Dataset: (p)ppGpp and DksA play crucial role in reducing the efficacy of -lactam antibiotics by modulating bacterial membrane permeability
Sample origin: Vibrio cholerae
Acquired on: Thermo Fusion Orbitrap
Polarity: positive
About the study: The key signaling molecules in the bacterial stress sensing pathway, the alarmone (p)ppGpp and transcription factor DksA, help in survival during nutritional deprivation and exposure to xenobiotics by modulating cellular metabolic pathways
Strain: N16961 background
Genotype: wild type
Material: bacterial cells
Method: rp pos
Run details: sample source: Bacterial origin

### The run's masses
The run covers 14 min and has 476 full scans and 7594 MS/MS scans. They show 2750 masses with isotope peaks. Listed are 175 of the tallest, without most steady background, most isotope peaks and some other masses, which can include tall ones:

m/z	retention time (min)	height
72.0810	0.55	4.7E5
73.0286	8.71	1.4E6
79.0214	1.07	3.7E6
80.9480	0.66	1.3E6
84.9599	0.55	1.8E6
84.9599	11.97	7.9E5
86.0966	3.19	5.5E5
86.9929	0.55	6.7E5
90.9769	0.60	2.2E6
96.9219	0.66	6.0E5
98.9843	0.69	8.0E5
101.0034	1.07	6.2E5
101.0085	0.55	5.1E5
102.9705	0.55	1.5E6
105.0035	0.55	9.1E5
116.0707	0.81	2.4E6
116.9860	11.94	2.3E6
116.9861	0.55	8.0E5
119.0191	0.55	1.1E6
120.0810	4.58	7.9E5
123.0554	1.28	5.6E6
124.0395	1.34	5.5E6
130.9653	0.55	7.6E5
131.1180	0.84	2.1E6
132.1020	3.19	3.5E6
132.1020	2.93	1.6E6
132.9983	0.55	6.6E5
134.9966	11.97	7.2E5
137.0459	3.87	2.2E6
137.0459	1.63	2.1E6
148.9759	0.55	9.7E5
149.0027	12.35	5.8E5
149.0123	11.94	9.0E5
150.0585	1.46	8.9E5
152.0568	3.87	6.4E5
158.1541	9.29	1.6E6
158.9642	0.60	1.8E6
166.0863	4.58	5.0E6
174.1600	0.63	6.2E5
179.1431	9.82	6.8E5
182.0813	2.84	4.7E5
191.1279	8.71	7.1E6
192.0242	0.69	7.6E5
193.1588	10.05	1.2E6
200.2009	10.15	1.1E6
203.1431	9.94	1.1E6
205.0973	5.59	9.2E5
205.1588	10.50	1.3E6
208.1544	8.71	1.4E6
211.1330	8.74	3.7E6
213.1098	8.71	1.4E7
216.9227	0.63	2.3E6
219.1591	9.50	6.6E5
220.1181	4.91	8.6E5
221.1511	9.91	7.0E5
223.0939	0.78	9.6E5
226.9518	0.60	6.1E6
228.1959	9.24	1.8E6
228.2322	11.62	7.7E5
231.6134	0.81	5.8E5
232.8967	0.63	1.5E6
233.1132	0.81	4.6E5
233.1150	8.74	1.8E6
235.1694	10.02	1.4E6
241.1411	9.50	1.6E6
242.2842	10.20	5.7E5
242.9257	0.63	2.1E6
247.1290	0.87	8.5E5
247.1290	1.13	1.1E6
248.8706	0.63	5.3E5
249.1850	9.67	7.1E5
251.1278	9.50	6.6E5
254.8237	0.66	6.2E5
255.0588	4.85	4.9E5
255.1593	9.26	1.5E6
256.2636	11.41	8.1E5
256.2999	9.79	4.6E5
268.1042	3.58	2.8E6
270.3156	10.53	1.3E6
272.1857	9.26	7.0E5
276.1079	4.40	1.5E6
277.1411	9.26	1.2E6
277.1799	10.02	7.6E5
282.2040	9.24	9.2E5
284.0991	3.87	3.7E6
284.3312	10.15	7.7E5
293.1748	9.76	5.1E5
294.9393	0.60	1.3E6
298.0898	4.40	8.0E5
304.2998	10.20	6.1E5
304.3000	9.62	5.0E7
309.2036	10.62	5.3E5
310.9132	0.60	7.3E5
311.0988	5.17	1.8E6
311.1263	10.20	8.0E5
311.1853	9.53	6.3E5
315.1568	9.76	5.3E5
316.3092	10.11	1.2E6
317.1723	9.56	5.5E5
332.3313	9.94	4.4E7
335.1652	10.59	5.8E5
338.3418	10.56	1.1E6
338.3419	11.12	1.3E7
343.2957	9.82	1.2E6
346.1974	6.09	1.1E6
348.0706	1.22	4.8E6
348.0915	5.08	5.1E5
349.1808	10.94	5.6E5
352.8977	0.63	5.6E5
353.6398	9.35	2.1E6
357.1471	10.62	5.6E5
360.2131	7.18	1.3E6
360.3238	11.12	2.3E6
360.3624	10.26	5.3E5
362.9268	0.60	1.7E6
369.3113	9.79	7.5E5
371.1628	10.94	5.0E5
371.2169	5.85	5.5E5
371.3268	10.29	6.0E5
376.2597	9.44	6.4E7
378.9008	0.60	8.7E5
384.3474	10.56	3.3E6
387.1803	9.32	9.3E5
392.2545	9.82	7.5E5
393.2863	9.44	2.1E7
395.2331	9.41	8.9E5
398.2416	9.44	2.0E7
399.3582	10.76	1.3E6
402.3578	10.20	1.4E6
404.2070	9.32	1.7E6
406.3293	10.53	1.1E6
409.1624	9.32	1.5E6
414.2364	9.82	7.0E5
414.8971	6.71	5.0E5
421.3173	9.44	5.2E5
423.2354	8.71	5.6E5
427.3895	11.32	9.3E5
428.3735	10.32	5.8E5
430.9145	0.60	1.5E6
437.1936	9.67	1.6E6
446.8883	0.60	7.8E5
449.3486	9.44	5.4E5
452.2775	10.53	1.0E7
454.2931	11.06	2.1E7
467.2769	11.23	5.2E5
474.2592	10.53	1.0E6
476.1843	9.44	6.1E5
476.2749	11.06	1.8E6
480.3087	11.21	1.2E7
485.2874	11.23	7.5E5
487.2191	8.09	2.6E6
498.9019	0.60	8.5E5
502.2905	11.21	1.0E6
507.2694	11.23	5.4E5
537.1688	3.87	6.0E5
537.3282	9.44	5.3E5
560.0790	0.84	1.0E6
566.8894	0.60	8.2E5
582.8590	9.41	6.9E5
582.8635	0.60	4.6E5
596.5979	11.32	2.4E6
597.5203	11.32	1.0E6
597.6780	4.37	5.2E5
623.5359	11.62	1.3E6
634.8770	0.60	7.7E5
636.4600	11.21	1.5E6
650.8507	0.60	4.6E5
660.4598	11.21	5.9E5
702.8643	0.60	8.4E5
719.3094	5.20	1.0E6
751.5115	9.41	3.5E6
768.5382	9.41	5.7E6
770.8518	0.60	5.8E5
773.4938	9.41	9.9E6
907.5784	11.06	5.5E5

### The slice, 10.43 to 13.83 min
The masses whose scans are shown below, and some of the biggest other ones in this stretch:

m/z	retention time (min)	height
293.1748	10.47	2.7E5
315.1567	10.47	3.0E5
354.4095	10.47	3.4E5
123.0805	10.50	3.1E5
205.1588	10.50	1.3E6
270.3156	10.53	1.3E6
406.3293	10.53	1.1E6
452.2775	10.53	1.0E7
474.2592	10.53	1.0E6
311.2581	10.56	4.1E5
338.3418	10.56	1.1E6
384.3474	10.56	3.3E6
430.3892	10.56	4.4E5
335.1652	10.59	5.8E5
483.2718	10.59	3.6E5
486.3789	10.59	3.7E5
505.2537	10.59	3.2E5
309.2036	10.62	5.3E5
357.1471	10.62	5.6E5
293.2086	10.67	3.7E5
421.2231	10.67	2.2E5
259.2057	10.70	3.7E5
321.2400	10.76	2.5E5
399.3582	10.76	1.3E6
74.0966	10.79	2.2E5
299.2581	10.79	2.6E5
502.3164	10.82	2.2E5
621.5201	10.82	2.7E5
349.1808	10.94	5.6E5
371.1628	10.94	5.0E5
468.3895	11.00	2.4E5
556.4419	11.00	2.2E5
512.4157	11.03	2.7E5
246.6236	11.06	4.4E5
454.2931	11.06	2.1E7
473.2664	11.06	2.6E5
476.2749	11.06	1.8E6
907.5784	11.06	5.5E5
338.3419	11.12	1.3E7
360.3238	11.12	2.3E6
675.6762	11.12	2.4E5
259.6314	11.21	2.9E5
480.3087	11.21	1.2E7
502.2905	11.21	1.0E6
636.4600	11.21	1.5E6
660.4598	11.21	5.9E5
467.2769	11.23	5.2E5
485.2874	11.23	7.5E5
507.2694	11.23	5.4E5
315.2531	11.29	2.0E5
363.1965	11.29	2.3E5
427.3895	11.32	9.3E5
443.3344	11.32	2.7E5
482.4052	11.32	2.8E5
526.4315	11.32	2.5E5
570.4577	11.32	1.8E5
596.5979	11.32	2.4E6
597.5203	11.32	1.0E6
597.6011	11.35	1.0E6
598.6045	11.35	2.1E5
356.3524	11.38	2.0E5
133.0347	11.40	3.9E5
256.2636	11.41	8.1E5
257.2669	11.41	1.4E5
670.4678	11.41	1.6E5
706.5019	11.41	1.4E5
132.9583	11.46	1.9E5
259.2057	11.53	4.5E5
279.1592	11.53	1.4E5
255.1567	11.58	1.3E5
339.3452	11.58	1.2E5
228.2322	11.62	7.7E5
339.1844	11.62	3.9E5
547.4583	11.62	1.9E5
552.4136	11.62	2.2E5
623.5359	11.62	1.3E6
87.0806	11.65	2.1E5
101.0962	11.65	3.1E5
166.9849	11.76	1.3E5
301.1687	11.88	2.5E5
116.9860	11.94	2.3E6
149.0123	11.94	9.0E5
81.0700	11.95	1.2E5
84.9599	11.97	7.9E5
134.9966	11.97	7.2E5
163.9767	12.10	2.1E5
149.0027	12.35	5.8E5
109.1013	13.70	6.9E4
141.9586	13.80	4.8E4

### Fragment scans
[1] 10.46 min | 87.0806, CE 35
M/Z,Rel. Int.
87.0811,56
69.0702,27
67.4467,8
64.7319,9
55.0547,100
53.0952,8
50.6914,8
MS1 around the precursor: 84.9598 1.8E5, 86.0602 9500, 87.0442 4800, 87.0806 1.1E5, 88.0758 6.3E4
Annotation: C5H11O+; most likely C5H10O as [M+H]+. No structure assigned. Confidence 1.00. Likely class: Organooxygen compounds.
Annotated peaks:
55.0547 C4H7+ (loss of CH4O)
69.0702 C5H9+ (loss of H2O)
87.0811 precursor
Structure candidates for C5H10O [M+H]+, most likely first:
Pentanal, CCCCC=O: 0.06
2-Pentanone, CCCC(C)=O: 0.05
Isovaleraldehyde, CC(C)CC=O: 0.05
not listed: 0.84

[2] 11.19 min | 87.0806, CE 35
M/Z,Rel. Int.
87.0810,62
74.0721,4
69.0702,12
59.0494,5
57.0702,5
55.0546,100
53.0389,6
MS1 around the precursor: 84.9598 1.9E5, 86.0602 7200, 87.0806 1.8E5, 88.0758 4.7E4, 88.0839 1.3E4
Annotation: C5H11O+; most likely C5H10O as [M+H]+. No structure assigned. Confidence 1.00. Likely class: Organooxygen compounds.
Annotated peaks:
53.0389 C4H5+
55.0546 C4H7+ (loss of CH4O)
57.0702 C4H9+ (loss of CH2O)
59.0494 C3H7O+ (loss of C2H4)
69.0702 C5H9+ (loss of H2O)
87.0810 precursor
Structure candidates for C5H10O [M+H]+, most likely first:
Pentanal, CCCCC=O: 0.06
2-Pentanone, CCCC(C)=O: 0.05
Isovaleraldehyde, CC(C)CC=O: 0.05
not listed: 0.84

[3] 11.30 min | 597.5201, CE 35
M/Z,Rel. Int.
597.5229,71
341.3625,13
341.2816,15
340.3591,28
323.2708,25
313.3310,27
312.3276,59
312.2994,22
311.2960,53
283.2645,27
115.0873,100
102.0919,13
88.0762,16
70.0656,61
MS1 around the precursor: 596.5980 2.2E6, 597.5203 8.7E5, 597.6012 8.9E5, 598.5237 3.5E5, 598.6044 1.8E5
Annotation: C35H69N2O5+; most likely C35H68N2O5 as [M+H]+. No structure assigned. Confidence 0.99.
Annotated peaks:
70.0656 C4H8N+
88.0762 C4H10NO+
102.0919 C5H12NO+
115.0873 C5H11N2O+
283.2645 C18H35O2+
311.2960 C20H39O2+
312.3276 C20H42NO+
323.2708 C19H35N2O2+
340.3591 C22H46NO+
341.2816 C19H37N2O3+
597.5229 precursor
Structure candidates for C35H68N2O5 [M+H]+, most likely first:
CCCCCCCCCCCCCCCC(=O)OC(CCCCCC)CCCCCCC(=O)NC(CCCN)C(=O)O: 0.14
CCCCCCCCCCCCCCCC(=O)OC(CCCCCCCCCCC)CC(=O)NC(CCCN)C(=O)O (in silico): 0.07
not listed: 0.79

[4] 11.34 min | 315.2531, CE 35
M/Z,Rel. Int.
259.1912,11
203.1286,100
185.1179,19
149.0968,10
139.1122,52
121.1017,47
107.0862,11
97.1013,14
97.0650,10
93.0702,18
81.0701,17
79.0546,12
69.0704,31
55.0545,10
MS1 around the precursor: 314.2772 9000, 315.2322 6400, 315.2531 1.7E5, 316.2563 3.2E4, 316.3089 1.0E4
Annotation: Putatively Dibutyl sebacate (C18H34O4, [M+H]+): CCCCOC(=O)CCCCCCCCC(=O)OCCCC. Belongs to Lipids and lipid-like molecules > Fatty Acyls.
Annotated peaks:
55.0545 C4H7+
69.0704 C5H9+
79.0546 C6H7+
81.0701 C6H9+
93.0702 C7H9+
97.0650 C6H9O+
97.1013 C7H13+
107.0862 C8H11+
121.1017 C9H13+
139.1122 C9H15O+ (loss of C9H20O3)
149.0968 C10H13O+
185.1179 C10H17O3+ (loss of C8H18O)
203.1286 C10H19O4+ (loss of C8H16)
259.1912 C14H27O4+ (loss of C4H8)

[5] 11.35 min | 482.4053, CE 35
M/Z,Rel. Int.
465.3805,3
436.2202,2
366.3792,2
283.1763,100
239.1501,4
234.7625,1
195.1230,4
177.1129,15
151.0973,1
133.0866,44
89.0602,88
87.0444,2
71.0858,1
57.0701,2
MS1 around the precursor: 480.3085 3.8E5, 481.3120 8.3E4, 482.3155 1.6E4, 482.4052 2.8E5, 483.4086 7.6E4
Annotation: C25H56NO7+; most likely C25H52O7 as [M+NH4]+. No structure assigned. Confidence 0.92. Likely class: Organooxygen compounds.
Annotated peaks:
195.1230 C8H19O5+
239.1501 C10H23O6+
283.1763 C12H27O7+ (loss of C13H29N)
Structure candidates for C25H52O7 [M+NH4]+, most likely first:
CCCCCCCCCCCCCOCCOCCOCCOCCOCCOCCO: 0.28
CCCCCCCCCCCC(C)OCCOCCOCCOCCOCCOCCO (in silico): 0.06
not listed: 0.66

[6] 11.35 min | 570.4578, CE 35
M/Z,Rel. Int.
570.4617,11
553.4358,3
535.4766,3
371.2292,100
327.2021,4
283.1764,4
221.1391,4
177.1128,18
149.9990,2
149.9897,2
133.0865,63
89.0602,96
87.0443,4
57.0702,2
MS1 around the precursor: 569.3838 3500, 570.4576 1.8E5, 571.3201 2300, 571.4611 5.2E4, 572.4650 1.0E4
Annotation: C29H64NO9+; most likely C29H60O9 as [M+NH4]+. No structure assigned. Confidence 0.94. Likely class: Organooxygen compounds.
Annotated peaks:
89.0602 C4H9O2+
133.0865 C6H13O3+
177.1128 C8H17O4+
221.1391 C10H21O5+
371.2292 C16H35O9+ (loss of C13H29N)
570.4617 precursor
Structure candidates for C29H60O9 [M+NH4]+, most likely first:
CCCCCCCCCCCC(C)OCCOCCOCCOCCOCCOCCOCCOCCO: 0.26
CCCCCCCCCCCCCOCCOCCOCCOCCOCCOCCOCCOCCO: 0.14
CCCCCCCCCCC(CC)OCCOCCOCCOCCOCCOCCOCCOCCO (in silico): 0.04
CCCCCCC(CCCCCC)OCCOCCOCCOCCOCCOCCOCCOCCO (in silico): 0.03
not listed: 0.53

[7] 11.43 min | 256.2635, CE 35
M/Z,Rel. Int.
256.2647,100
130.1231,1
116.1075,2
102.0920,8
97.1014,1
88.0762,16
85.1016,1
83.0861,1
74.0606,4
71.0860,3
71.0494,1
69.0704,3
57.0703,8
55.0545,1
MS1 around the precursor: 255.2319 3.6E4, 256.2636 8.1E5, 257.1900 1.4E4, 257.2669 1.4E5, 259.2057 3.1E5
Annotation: Putatively Palmitamide (C16H33NO, [M+H]+): C(CC)CCCCCCCCCCCCC(N)=O Chain, branch and double-bond positions are not determined. (Fatty Acyls).
Annotated peaks:
55.0545 C4H7+
57.0703 C4H9+ (loss of C12H25NO)
69.0704 C5H9+ (loss of C11H25NO)
71.0494 C4H7O+ (loss of C12H27N)
71.0860 C5H11+ (loss of C11H23NO)
74.0606 C3H8NO+ (loss of C13H26)
83.0861 C6H11+ (loss of C10H23NO)
85.1016 C6H13+ (loss of C10H21NO)
88.0762 C4H10NO+ (loss of C12H24)
97.1014 C7H13+ (loss of C9H21NO)
102.0920 C5H12NO+ (loss of C11H22)
116.1075 C6H14NO+ (loss of C10H20)
130.1231 C7H16NO+ (loss of C9H18)
256.2647 precursor

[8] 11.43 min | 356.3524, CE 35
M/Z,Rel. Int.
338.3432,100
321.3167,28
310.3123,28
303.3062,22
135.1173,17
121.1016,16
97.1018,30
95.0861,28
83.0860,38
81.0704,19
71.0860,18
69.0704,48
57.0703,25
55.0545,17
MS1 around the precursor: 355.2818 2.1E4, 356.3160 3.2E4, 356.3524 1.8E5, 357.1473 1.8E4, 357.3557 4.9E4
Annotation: The ion is C22H46NO2+. Confidence 1.00.
Annotated peaks:
55.0545 C4H7+
57.0703 C4H9+
69.0704 C5H9+
71.0860 C5H11+
81.0704 C6H9+
83.0860 C6H11+
95.0861 C7H11+
97.1018 C7H13+
121.1016 C9H13+
135.1173 C10H15+
303.3062 C22H39+ (loss of 2 H2O + NH3)
310.3123 C20H40NO+ (loss of C2H6O)
321.3167 C22H41O+ (loss of H2O + NH3)
338.3432 C22H44NO+ (loss of H2O)

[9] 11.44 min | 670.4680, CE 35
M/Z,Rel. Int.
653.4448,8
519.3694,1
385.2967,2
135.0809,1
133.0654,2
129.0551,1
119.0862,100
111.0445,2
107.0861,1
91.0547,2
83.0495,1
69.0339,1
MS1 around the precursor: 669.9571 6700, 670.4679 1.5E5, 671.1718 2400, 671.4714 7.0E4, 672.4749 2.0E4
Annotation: Ion formula probably C40H64NO7+. Confidence 0.77.
Annotated peaks:
119.0862 C9H11+
653.4448 C40H61O7+ (loss of NH3)

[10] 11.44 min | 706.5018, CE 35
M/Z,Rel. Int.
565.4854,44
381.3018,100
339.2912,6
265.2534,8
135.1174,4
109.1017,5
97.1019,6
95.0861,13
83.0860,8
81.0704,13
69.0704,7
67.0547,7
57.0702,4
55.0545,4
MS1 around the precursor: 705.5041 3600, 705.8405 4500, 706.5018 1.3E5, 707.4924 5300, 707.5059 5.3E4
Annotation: Formula only (level 4): C37H72NO9P, [M+H]+.
Annotated peaks:
67.0547 C5H7+
69.0704 C5H9+
81.0704 C6H9+
83.0860 C6H11+
95.0861 C7H11+
97.1019 C7H13+
109.1017 C8H13+
135.1174 C10H15+
265.2534 C18H33O+
339.2912 C21H39O3+
381.3018 C23H41O4+
565.4854 C35H65O5+ (loss of C2H8NO4P)

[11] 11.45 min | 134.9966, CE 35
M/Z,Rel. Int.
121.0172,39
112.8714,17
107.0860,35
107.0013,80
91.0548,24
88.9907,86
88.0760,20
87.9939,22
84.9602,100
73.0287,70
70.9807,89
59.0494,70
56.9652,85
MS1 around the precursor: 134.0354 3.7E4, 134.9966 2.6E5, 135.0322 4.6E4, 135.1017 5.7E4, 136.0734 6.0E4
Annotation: Reads as metal adduct ion. Confidence 0.85.

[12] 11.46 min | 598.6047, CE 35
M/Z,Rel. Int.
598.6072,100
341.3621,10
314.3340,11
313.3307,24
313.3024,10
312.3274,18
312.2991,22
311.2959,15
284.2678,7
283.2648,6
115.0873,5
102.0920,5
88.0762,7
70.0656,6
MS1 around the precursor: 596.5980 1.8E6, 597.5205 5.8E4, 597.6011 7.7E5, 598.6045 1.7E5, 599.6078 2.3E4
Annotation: Ion formula probably C38H78NO3+. What was isolated is the M+2 isotope of that ion.

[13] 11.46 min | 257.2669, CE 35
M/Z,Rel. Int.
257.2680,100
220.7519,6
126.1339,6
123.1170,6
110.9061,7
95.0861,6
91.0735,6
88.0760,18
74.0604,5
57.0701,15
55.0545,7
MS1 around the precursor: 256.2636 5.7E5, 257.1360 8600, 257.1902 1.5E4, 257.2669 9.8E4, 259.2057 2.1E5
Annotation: Likely Palmitamide, CCCCCCCCCCCCCCCC(N)=O or a close isomer (C16H33NO, [M+H]+). Confidence 0.82. Likely class: Fatty Acyls. What was isolated is the M+1 isotope of that ion.

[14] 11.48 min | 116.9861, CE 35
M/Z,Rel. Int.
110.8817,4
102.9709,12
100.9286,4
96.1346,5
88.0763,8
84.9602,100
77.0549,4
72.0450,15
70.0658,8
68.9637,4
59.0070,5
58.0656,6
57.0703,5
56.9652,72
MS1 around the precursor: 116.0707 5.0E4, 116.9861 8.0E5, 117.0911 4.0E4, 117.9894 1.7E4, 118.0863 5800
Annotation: Reads as inorganic or metal-containing ion. Confidence 0.80.

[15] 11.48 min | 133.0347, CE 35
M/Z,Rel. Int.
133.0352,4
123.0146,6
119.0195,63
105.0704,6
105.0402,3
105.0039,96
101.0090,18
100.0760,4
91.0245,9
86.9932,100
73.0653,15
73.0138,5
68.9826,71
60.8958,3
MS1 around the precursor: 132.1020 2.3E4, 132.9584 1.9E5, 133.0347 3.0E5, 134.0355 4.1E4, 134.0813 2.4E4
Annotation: Reads as magnesium adduct ion (MgC3H9O4+). Confidence 0.97.

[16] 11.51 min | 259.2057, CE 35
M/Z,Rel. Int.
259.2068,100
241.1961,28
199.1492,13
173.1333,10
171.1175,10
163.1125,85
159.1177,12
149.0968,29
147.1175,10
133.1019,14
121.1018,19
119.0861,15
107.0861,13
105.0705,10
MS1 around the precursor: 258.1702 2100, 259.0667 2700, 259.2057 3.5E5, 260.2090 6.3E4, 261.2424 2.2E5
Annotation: The ion is C18H27O+. Confidence 1.00.
Annotated peaks:
105.0705 C8H9+ (loss of C10H18O)
107.0861 C8H11+ (loss of C10H16O)
119.0861 C9H11+ (loss of C9H16O)
121.1018 C9H13+ (loss of C9H14O)
133.1019 C10H13+ (loss of C8H14O)
147.1175 C11H15+ (loss of C7H12O)
149.0968 C10H13O+ (loss of C8H14)
159.1177 C12H15+ (loss of C6H12O)
163.1125 C11H15O+ (loss of C7H12)
171.1175 C13H15+ (loss of C5H12O)
173.1333 C13H17+ (loss of C5H10O)
199.1492 C15H19+ (loss of C3H8O)
241.1961 C18H25+ (loss of H2O)
259.2068 precursor

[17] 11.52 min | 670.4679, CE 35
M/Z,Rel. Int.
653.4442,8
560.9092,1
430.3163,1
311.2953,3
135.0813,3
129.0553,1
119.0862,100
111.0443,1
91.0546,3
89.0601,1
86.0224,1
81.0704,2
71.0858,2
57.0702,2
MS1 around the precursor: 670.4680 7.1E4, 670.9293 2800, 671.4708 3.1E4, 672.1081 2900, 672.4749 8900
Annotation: Ion formula probably C40H64NO7+. Confidence 0.77.
Annotated peaks:
119.0862 C9H11+
653.4442 C40H61O7+ (loss of NH3)

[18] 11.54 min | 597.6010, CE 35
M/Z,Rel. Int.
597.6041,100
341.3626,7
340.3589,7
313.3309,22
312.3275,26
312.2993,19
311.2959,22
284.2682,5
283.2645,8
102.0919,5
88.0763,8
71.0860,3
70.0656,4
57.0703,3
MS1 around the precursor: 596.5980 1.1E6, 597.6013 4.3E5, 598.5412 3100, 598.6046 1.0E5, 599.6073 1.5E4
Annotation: The ion is C38H78NO3+. What was isolated is the M+1 isotope of that ion. Confidence 0.98.

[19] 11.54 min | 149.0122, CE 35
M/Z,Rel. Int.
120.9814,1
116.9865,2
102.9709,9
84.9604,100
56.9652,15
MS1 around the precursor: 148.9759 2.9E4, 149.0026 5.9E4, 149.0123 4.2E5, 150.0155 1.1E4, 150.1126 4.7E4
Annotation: Reads as calcium adduct ion (CaC3H9O4+). Confidence 0.96.

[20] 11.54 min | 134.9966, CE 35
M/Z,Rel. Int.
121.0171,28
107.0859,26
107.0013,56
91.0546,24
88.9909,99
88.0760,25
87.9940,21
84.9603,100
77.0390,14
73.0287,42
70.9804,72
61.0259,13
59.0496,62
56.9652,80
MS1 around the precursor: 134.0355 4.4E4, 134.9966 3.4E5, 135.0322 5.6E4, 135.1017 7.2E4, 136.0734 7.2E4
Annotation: Reads as metal adduct ion. Confidence 0.85.

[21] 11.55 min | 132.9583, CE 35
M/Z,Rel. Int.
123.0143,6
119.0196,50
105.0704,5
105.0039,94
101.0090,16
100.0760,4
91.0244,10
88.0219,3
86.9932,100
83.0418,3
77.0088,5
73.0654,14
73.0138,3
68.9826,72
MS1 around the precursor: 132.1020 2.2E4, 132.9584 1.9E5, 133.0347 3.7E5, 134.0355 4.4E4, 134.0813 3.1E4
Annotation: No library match. No formula scored well. The spectrum may be mixed.

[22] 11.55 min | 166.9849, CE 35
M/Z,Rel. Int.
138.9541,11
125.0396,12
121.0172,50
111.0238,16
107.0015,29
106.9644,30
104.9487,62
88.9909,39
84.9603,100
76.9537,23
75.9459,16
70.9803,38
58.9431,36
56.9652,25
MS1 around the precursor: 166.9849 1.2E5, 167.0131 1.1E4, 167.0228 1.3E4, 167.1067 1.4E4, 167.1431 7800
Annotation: Reads as inorganic or metal-containing ion. Confidence 0.80.

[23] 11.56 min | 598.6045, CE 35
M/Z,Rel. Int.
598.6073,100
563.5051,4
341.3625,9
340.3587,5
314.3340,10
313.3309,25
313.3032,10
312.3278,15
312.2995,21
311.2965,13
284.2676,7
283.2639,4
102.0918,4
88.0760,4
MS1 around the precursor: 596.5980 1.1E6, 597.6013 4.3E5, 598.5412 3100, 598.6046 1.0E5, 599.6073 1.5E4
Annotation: Ion formula probably C38H78NO3+. What was isolated is the M+2 isotope of that ion.

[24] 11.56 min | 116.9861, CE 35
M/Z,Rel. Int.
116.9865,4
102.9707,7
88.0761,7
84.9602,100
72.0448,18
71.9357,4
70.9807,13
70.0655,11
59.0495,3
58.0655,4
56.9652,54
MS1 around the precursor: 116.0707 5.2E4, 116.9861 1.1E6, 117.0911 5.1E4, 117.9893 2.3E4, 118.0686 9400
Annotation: Reads as inorganic or metal-containing ion. This scan alone may not settle the call. Confidence 0.78.

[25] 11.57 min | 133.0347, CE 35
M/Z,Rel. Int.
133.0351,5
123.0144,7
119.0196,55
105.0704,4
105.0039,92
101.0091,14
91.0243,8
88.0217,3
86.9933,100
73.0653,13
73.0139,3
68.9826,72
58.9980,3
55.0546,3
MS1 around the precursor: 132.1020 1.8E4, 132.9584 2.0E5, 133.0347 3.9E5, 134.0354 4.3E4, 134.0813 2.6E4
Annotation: Reads as magnesium adduct ion (MgC3H9O4+). Confidence 0.97.

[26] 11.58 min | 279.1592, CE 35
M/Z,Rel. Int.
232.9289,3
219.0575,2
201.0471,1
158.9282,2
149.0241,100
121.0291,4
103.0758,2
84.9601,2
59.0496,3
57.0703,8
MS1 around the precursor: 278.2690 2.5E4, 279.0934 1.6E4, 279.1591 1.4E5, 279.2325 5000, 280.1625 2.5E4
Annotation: Likely Dibutyl phthalate, CCCCOC(=O)c1ccccc1C(=O)OCCCC or a close isomer (C16H22O4, [M+H]+). Confidence 0.82. Likely class: Benzene and substituted derivatives.
Annotated peaks:
57.0703 C4H9+
121.0291 C7H5O2+ (loss of C9H18O2)
149.0241 C8H5O3+ (loss of C8H18O)

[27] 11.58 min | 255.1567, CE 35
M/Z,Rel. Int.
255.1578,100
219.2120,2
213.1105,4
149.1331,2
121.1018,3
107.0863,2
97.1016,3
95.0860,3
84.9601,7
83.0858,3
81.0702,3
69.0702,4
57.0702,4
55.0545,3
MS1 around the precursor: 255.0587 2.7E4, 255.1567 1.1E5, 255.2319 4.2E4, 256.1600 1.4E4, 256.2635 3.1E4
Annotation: The ion is C12H24NaO4+. This ion alone may not settle the call. Confidence 0.96.
Annotated peaks:
55.0545 C4H7+
57.0702 C4H9+ (loss of C8H15NaO4)
69.0702 C5H9+ (loss of C7H15NaO4)
81.0702 C6H9+
83.0858 C6H11+ (loss of C6H13NaO4)
95.0860 C7H11+
97.1016 C7H13+ (loss of C5H11NaO4)
107.0863 C8H11+
121.1018 C9H13+
149.1331 C11H17+
213.1105 C9H18NaO4+ (loss of C3H6)
255.1578 precursor

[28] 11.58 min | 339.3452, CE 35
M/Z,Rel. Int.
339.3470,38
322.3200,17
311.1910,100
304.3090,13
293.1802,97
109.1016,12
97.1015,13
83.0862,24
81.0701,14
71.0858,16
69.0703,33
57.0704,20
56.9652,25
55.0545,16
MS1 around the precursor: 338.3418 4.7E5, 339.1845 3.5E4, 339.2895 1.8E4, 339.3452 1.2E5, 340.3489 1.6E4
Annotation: The ion is C22H44NO+. What was isolated is the M+1 isotope of that ion.

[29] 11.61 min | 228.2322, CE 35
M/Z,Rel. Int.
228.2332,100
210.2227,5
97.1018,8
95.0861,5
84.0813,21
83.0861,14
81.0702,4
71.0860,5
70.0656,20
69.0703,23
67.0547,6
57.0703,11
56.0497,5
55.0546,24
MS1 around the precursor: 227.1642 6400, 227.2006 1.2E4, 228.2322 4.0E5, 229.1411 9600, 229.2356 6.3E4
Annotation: C14H30NO+; most likely C14H29NO as [M+H]+. No structure assigned. Confidence 0.86.
Annotated peaks:
55.0546 C4H7+ (loss of C10H23NO)
56.0497 C3H6N+ (loss of C11H24O)
57.0703 C4H9+ (loss of C10H21NO)
67.0547 C5H7+
69.0703 C5H9+ (loss of C9H21NO)
70.0656 C4H8N+ (loss of C10H22O)
71.0860 C5H11+ (loss of C9H19NO)
81.0702 C6H9+
83.0861 C6H11+ (loss of C8H19NO)
84.0813 C5H10N+ (loss of C9H20O)
95.0861 C7H11+
97.1018 C7H13+ (loss of C7H17NO)
210.2227 C14H28N+ (loss of H2O)
228.2332 precursor

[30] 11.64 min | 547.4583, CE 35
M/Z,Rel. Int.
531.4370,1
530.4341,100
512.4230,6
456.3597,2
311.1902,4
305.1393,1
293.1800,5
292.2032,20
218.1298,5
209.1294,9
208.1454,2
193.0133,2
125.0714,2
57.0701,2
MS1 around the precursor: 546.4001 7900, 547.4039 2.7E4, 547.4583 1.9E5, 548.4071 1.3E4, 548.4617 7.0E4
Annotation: Ion formula probably C32H59N4O3+. Confidence 0.82.
Annotated peaks:
209.1294 C11H17N2O2+
218.1298 C12H16N3O+
292.2032 C16H26N3O2+
512.4230 C32H54N3O2+ (loss of H2O + NH3)
530.4341 C32H56N3O3+ (loss of NH3)

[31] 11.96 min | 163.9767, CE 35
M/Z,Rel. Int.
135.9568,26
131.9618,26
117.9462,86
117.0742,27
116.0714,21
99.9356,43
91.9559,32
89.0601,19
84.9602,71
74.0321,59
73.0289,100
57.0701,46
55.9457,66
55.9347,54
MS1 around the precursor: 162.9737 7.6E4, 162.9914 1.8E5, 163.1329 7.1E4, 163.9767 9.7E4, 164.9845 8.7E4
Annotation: Reads as iron adduct ion (FeC3H8O4+). This scan alone may not settle the call. Confidence 0.83.

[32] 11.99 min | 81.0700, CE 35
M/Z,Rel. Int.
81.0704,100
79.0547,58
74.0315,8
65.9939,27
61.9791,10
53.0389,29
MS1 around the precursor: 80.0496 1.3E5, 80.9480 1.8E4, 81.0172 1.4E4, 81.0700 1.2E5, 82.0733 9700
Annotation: Ion formula probably C6H9+. May be an in-source fragment.

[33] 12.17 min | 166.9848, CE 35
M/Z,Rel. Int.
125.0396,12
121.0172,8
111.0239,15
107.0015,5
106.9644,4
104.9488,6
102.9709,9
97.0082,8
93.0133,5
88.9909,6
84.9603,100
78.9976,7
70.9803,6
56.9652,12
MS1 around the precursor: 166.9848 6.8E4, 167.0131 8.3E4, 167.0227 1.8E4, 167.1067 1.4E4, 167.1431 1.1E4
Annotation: Reads as inorganic or metal-containing ion. Confidence 0.80. The spectrum may be mixed.

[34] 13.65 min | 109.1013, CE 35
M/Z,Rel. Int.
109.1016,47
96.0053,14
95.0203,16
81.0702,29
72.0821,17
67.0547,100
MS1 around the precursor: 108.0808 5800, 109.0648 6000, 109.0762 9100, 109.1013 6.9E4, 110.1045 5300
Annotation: The ion is C8H13+. Confidence 0.97.
Annotated peaks:
67.0547 C5H7+ (loss of C3H6)
81.0702 C6H9+ (loss of C2H4)
109.1016 precursor

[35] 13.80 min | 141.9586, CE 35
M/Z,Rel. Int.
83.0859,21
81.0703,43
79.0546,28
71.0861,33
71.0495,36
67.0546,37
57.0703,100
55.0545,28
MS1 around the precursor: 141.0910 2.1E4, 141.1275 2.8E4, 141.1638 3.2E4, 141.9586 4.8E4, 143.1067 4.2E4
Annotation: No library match. No formula scored well.

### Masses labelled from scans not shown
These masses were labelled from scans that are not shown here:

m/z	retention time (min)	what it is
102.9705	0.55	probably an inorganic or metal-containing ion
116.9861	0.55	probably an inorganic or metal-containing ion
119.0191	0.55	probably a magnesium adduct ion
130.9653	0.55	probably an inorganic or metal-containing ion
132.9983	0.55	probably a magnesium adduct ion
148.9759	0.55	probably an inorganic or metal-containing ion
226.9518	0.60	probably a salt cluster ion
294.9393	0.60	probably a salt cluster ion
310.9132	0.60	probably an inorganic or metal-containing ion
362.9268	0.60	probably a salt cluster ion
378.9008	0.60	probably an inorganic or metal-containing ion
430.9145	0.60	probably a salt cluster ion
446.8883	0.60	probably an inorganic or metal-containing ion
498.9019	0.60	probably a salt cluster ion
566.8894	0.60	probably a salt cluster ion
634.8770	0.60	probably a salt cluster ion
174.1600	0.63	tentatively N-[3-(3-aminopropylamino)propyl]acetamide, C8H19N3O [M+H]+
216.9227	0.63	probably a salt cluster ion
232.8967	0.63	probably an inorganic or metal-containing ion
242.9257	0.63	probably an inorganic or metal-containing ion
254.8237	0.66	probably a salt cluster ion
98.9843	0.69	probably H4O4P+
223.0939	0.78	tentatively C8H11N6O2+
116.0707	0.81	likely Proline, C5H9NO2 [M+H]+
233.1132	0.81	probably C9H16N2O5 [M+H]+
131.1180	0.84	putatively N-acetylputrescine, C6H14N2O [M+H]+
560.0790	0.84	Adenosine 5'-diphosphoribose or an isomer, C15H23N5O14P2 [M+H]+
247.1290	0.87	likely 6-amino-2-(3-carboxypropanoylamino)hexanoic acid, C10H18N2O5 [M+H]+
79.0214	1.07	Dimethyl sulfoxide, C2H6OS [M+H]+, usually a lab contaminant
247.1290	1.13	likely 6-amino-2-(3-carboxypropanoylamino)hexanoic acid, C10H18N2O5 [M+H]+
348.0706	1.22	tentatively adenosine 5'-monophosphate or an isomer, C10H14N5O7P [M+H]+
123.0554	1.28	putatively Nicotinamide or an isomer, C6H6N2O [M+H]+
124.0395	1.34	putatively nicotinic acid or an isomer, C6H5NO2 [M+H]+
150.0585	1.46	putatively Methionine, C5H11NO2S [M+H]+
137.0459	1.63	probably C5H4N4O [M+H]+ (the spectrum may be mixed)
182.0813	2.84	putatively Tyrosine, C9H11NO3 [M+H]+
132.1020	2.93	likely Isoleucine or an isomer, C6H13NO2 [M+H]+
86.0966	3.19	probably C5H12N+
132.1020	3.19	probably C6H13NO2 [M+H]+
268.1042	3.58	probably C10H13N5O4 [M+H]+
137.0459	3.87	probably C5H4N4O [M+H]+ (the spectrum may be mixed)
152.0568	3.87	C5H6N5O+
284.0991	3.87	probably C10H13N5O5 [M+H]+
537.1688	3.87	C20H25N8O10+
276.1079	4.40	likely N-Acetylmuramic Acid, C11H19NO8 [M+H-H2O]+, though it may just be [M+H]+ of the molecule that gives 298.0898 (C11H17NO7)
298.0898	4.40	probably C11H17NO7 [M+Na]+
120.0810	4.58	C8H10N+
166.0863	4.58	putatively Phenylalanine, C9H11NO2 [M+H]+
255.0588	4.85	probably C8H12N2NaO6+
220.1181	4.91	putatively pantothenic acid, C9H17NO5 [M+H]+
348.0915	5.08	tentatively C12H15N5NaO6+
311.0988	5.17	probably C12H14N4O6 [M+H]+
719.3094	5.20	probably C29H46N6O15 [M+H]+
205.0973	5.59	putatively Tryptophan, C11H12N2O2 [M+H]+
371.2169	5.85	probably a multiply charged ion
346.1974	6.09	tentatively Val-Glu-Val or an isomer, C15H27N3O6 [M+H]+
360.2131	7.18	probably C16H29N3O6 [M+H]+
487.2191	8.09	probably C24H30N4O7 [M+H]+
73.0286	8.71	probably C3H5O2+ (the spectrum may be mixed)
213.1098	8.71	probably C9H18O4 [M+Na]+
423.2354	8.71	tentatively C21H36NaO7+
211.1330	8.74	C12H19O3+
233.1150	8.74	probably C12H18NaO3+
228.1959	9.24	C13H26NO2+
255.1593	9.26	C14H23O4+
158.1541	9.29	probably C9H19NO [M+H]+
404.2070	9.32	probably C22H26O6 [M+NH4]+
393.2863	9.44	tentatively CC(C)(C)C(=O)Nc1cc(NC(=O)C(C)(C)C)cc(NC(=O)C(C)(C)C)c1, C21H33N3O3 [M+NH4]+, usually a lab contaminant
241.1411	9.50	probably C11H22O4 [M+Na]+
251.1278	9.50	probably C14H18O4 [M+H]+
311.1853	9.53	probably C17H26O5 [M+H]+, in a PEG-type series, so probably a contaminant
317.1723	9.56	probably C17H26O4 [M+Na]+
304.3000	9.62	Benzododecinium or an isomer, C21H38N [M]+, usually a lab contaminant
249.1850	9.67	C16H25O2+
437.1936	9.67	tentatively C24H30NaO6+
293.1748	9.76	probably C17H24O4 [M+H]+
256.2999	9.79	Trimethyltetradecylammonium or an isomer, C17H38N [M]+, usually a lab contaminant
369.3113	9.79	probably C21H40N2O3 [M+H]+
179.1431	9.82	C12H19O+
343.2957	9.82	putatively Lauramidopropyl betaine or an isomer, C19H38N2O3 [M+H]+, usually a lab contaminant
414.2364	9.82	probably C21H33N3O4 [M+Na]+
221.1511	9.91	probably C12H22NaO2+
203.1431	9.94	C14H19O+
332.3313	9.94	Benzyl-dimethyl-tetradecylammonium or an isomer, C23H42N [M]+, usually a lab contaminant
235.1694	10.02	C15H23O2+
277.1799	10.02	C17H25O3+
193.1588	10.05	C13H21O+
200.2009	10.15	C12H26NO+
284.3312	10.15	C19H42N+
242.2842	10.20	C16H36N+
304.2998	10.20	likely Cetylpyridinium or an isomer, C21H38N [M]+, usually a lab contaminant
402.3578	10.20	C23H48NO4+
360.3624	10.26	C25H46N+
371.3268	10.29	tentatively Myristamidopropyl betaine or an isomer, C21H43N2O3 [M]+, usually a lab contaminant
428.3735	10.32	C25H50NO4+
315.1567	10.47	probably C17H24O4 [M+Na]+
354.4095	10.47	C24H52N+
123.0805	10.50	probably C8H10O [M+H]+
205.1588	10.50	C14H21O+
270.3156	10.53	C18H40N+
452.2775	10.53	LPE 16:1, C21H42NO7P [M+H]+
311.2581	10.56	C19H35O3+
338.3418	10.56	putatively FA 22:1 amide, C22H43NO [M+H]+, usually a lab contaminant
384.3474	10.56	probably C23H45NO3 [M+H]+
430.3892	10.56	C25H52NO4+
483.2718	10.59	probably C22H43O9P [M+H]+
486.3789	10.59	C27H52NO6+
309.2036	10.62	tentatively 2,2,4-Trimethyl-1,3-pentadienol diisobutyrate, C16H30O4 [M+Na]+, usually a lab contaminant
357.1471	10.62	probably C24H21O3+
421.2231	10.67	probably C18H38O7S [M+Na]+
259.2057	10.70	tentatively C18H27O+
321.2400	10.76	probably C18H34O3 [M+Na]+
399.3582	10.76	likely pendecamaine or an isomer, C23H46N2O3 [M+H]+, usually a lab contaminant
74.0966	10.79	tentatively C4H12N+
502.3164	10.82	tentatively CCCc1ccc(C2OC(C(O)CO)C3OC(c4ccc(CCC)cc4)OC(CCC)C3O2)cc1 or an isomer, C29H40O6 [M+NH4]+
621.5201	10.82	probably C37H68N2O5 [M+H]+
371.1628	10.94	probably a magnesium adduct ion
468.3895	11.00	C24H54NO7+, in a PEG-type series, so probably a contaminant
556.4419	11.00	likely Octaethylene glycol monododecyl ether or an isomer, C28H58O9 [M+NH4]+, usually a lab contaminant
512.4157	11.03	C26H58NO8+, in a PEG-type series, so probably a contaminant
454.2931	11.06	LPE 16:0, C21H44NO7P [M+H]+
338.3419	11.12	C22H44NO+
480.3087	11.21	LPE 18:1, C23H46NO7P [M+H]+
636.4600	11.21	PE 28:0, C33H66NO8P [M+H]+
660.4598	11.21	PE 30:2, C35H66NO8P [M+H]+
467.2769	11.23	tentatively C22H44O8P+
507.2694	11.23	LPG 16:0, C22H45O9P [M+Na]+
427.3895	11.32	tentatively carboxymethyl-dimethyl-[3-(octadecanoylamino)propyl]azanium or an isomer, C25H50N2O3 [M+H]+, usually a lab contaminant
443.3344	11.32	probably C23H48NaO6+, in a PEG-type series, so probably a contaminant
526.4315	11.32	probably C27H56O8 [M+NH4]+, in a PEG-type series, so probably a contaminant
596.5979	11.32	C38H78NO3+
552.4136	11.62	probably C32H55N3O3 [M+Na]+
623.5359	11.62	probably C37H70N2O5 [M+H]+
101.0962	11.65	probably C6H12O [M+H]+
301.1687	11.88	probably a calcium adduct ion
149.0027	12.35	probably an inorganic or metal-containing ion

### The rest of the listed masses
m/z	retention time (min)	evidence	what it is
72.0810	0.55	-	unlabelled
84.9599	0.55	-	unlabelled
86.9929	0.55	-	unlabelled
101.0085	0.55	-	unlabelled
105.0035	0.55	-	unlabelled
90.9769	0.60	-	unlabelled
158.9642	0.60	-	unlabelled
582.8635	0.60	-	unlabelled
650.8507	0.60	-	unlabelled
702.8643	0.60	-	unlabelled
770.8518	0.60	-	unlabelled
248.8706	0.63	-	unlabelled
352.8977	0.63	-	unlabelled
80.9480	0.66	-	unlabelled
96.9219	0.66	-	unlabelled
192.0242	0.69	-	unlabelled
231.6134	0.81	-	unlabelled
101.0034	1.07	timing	probably [M+Na]+ of the molecule that gives 79.0214 (Dimethyl sulfoxide), usually a lab contaminant
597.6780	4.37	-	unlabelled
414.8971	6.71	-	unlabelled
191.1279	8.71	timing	probably [M+H]+ of the molecule that gives 213.1098 (C9H18O4)
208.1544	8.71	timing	probably [M+NH4]+ of the molecule that gives 213.1098 (C9H18O4)
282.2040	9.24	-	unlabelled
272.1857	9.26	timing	probably [M+NH4]+ of the molecule that gives 255.1593 (C14H22O4)
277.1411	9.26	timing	probably [M+Na]+ of the molecule that gives 255.1593 (C14H22O4)
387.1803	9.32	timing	probably [M+H]+ of the molecule that gives 404.2070 (C22H26O6)
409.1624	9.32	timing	probably [M+Na]+ of the molecule that gives 404.2070 (C22H26O6)
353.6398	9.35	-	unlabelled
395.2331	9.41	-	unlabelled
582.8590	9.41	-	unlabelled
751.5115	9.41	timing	probably [2M+H]+ of the molecule that gives 393.2863 (C21H33N3O3), usually a lab contaminant
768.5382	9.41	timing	probably [2M+NH4]+ of the molecule that gives 393.2863 (C21H33N3O3), usually a lab contaminant
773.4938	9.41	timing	probably [2M+Na]+ of the molecule that gives 393.2863 (C21H33N3O3), usually a lab contaminant
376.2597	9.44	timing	probably [M+H]+ of the molecule that gives 393.2863 (C21H33N3O3), usually a lab contaminant
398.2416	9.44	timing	probably [M+Na]+ of the molecule that gives 393.2863 (C21H33N3O3), usually a lab contaminant
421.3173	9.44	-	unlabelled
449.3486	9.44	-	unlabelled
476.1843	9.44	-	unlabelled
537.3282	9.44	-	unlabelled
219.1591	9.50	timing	probably [M+H]+ of the molecule that gives 241.1411 (C11H22O4)
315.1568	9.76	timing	probably [M+Na]+ of the molecule that gives 293.1748 (C17H24O4)
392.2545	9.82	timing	probably [M+H]+ of the molecule that gives 414.2364 (C21H33N3O4)
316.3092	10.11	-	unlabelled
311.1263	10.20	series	likely a PEG-type polymer or detergent, one of a series 44.026 Da apart in neutral mass
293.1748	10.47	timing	probably [M+H]+ of the molecule that gives 315.1567 (C17H24O4)
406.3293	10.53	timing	probably [M+Na]+ of the molecule that gives 384.3474 (C23H45NO3)
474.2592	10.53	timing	probably [M+Na]+ of the molecule that gives 452.2775 (LPE 16:1)
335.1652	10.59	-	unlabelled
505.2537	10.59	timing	probably [M+Na]+ of the molecule that gives 483.2718 (C22H43O9P)
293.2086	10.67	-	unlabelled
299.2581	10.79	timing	probably [M+H]+ of the molecule that gives 321.2400 (C18H34O3)
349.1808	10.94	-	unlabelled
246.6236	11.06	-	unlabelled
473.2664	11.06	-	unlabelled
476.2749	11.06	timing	probably [M+Na]+ of the molecule that gives 454.2931 (LPE 16:0)
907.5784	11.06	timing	probably [2M+H]+ of the molecule that gives 454.2931 (LPE 16:0)
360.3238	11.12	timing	probably [M+Na]+ of the molecule that gives 338.3419 (C22H43NO)
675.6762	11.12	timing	probably [2M+H]+ of the molecule that gives 338.3419 (C22H43NO)
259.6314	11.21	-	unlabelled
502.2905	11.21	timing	probably [M+Na]+ of the molecule that gives 480.3087 (LPE 18:1)
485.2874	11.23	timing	probably [M+H]+ of the molecule that gives 507.2694 (LPG 16:0)
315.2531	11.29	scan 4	putatively Dibutyl sebacate, C18H34O4 [M+H]+, usually a lab contaminant
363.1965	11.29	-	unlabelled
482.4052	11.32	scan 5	probably C25H52O7 [M+NH4]+, in a PEG-type series, so probably a contaminant
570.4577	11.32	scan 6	probably C29H60O9 [M+NH4]+, in a PEG-type series, so probably a contaminant
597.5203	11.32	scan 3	probably C35H68N2O5 [M+H]+
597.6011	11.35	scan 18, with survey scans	probably an isotope peak of 596.5979
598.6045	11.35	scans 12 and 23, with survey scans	probably an isotope peak of 596.5979
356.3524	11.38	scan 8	C22H46NO2+
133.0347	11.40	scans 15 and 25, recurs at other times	probably a magnesium adduct ion (perhaps background, or a peak's tail)
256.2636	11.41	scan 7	putatively Palmitamide or an isomer, C16H33NO [M+H]+, usually a lab contaminant
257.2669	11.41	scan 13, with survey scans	probably an isotope peak of 256.2636
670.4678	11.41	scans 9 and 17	tentatively C40H64NO7+
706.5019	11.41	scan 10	probably C37H72NO9P [M+H]+
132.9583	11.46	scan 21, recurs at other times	unlabelled (perhaps background, or a peak's tail)
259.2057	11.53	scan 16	C18H27O+
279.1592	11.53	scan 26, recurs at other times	likely Dibutyl phthalate or an isomer, C16H22O4 [M+H]+, usually a lab contaminant (perhaps background, or a peak's tail)
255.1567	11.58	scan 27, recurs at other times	probably C12H24NaO4+ (perhaps background, or a peak's tail)
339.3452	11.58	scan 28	perhaps an isotope peak of C22H44NO+
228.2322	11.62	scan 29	probably C14H29NO [M+H]+
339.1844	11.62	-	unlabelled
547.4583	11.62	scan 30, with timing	probably [M+NH4]+ of the molecule that gives 552.4136 (C32H55N3O3)
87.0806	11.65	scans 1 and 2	probably C5H10O [M+H]+
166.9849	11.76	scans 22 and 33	probably an inorganic or metal-containing ion
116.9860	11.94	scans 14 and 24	probably an inorganic or metal-containing ion
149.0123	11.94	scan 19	probably a calcium adduct ion
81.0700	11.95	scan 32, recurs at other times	tentatively C6H9+ (perhaps background, or a peak's tail)
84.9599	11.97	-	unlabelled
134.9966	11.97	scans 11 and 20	probably a metal adduct ion
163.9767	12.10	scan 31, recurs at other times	probably an iron adduct ion (perhaps background, or a peak's tail)
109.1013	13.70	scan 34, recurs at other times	C8H13+ (perhaps background, or a peak's tail)
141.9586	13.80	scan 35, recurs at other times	unlabelled (perhaps background, or a peak's tail)

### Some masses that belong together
- At 1.07 min, 2 masses probably come from one molecule, Dimethyl sulfoxide (C2H6OS), usually a lab contaminant: 79.0214 [M+H]+ and 101.0034 [M+Na]+.
- At 8.71 min, 3 masses probably come from one molecule, C9H18O4: 213.1098 [M+Na]+, 191.1279 [M+H]+ and 208.1544 [M+NH4]+.
- At 9.26 min, 3 masses probably come from one molecule, C14H22O4: 255.1593 [M+H]+, 277.1411 [M+Na]+ and 272.1857 [M+NH4]+.
- At 9.32 min, 3 masses probably come from one molecule, C22H26O6: 404.2070 [M+NH4]+, 387.1803 [M+H]+ and 409.1624 [M+Na]+.
- At 9.44 min, 6 masses probably come from one molecule, tentatively CC(C)(C)C(=O)Nc1cc(NC(=O)C(C)(C)C)cc(NC(=O)C(C)(C)C)c1 (C21H33N3O3), usually a lab contaminant: 393.2863 [M+NH4]+, 376.2597 [M+H]+, 398.2416 [M+Na]+, 751.5115 [2M+H]+, 773.4938 [2M+Na]+ and 768.5382 [2M+NH4]+.
- At 9.50 min, 2 masses probably come from one molecule, C11H22O4: 241.1411 [M+Na]+ and 219.1591 [M+H]+.
- At 9.76 min, 2 masses probably come from one molecule, C17H24O4: 293.1748 [M+H]+ and 315.1568 [M+Na]+.
- At 9.82 min, 2 masses probably come from one molecule, C21H33N3O4: 414.2364 [M+Na]+ and 392.2545 [M+H]+.
- At 10.47 min, 2 masses probably come from one molecule, C17H24O4: 315.1567 [M+Na]+ and 293.1748 [M+H]+.
- At 10.53 min, 2 masses probably come from one molecule, LPE 16:1 (C21H42NO7P): 452.2775 [M+H]+ and 474.2592 [M+Na]+.
- At 10.56 min, 2 masses probably come from one molecule, C23H45NO3: 384.3474 [M+H]+ and 406.3293 [M+Na]+.
- At 10.59 min, 2 masses probably come from one molecule, C22H43O9P: 483.2718 [M+H]+ and 505.2537 [M+Na]+.
- At 10.76 min, 2 masses probably come from one molecule, C18H34O3: 321.2400 [M+Na]+ and 299.2581 [M+H]+.
- At 11.06 min, 3 masses probably come from one molecule, LPE 16:0 (C21H44NO7P): 454.2931 [M+H]+, 476.2749 [M+Na]+ and 907.5784 [2M+H]+.
- At 11.12 min, 3 masses probably come from one molecule, C22H43NO: 338.3419 [M+H]+, 360.3238 [M+Na]+ and 675.6762 [2M+H]+.
- At 11.21 min, 2 masses probably come from one molecule, LPE 18:1 (C23H46NO7P): 480.3087 [M+H]+ and 502.2905 [M+Na]+.
- At 11.23 min, 2 masses probably come from one molecule, LPG 16:0 (C22H45O9P): 507.2694 [M+Na]+ and 485.2874 [M+H]+.
- At 11.62 min, 2 masses probably come from one molecule, C32H55N3O3: 552.4136 [M+Na]+ and 547.4583 [M+NH4]+.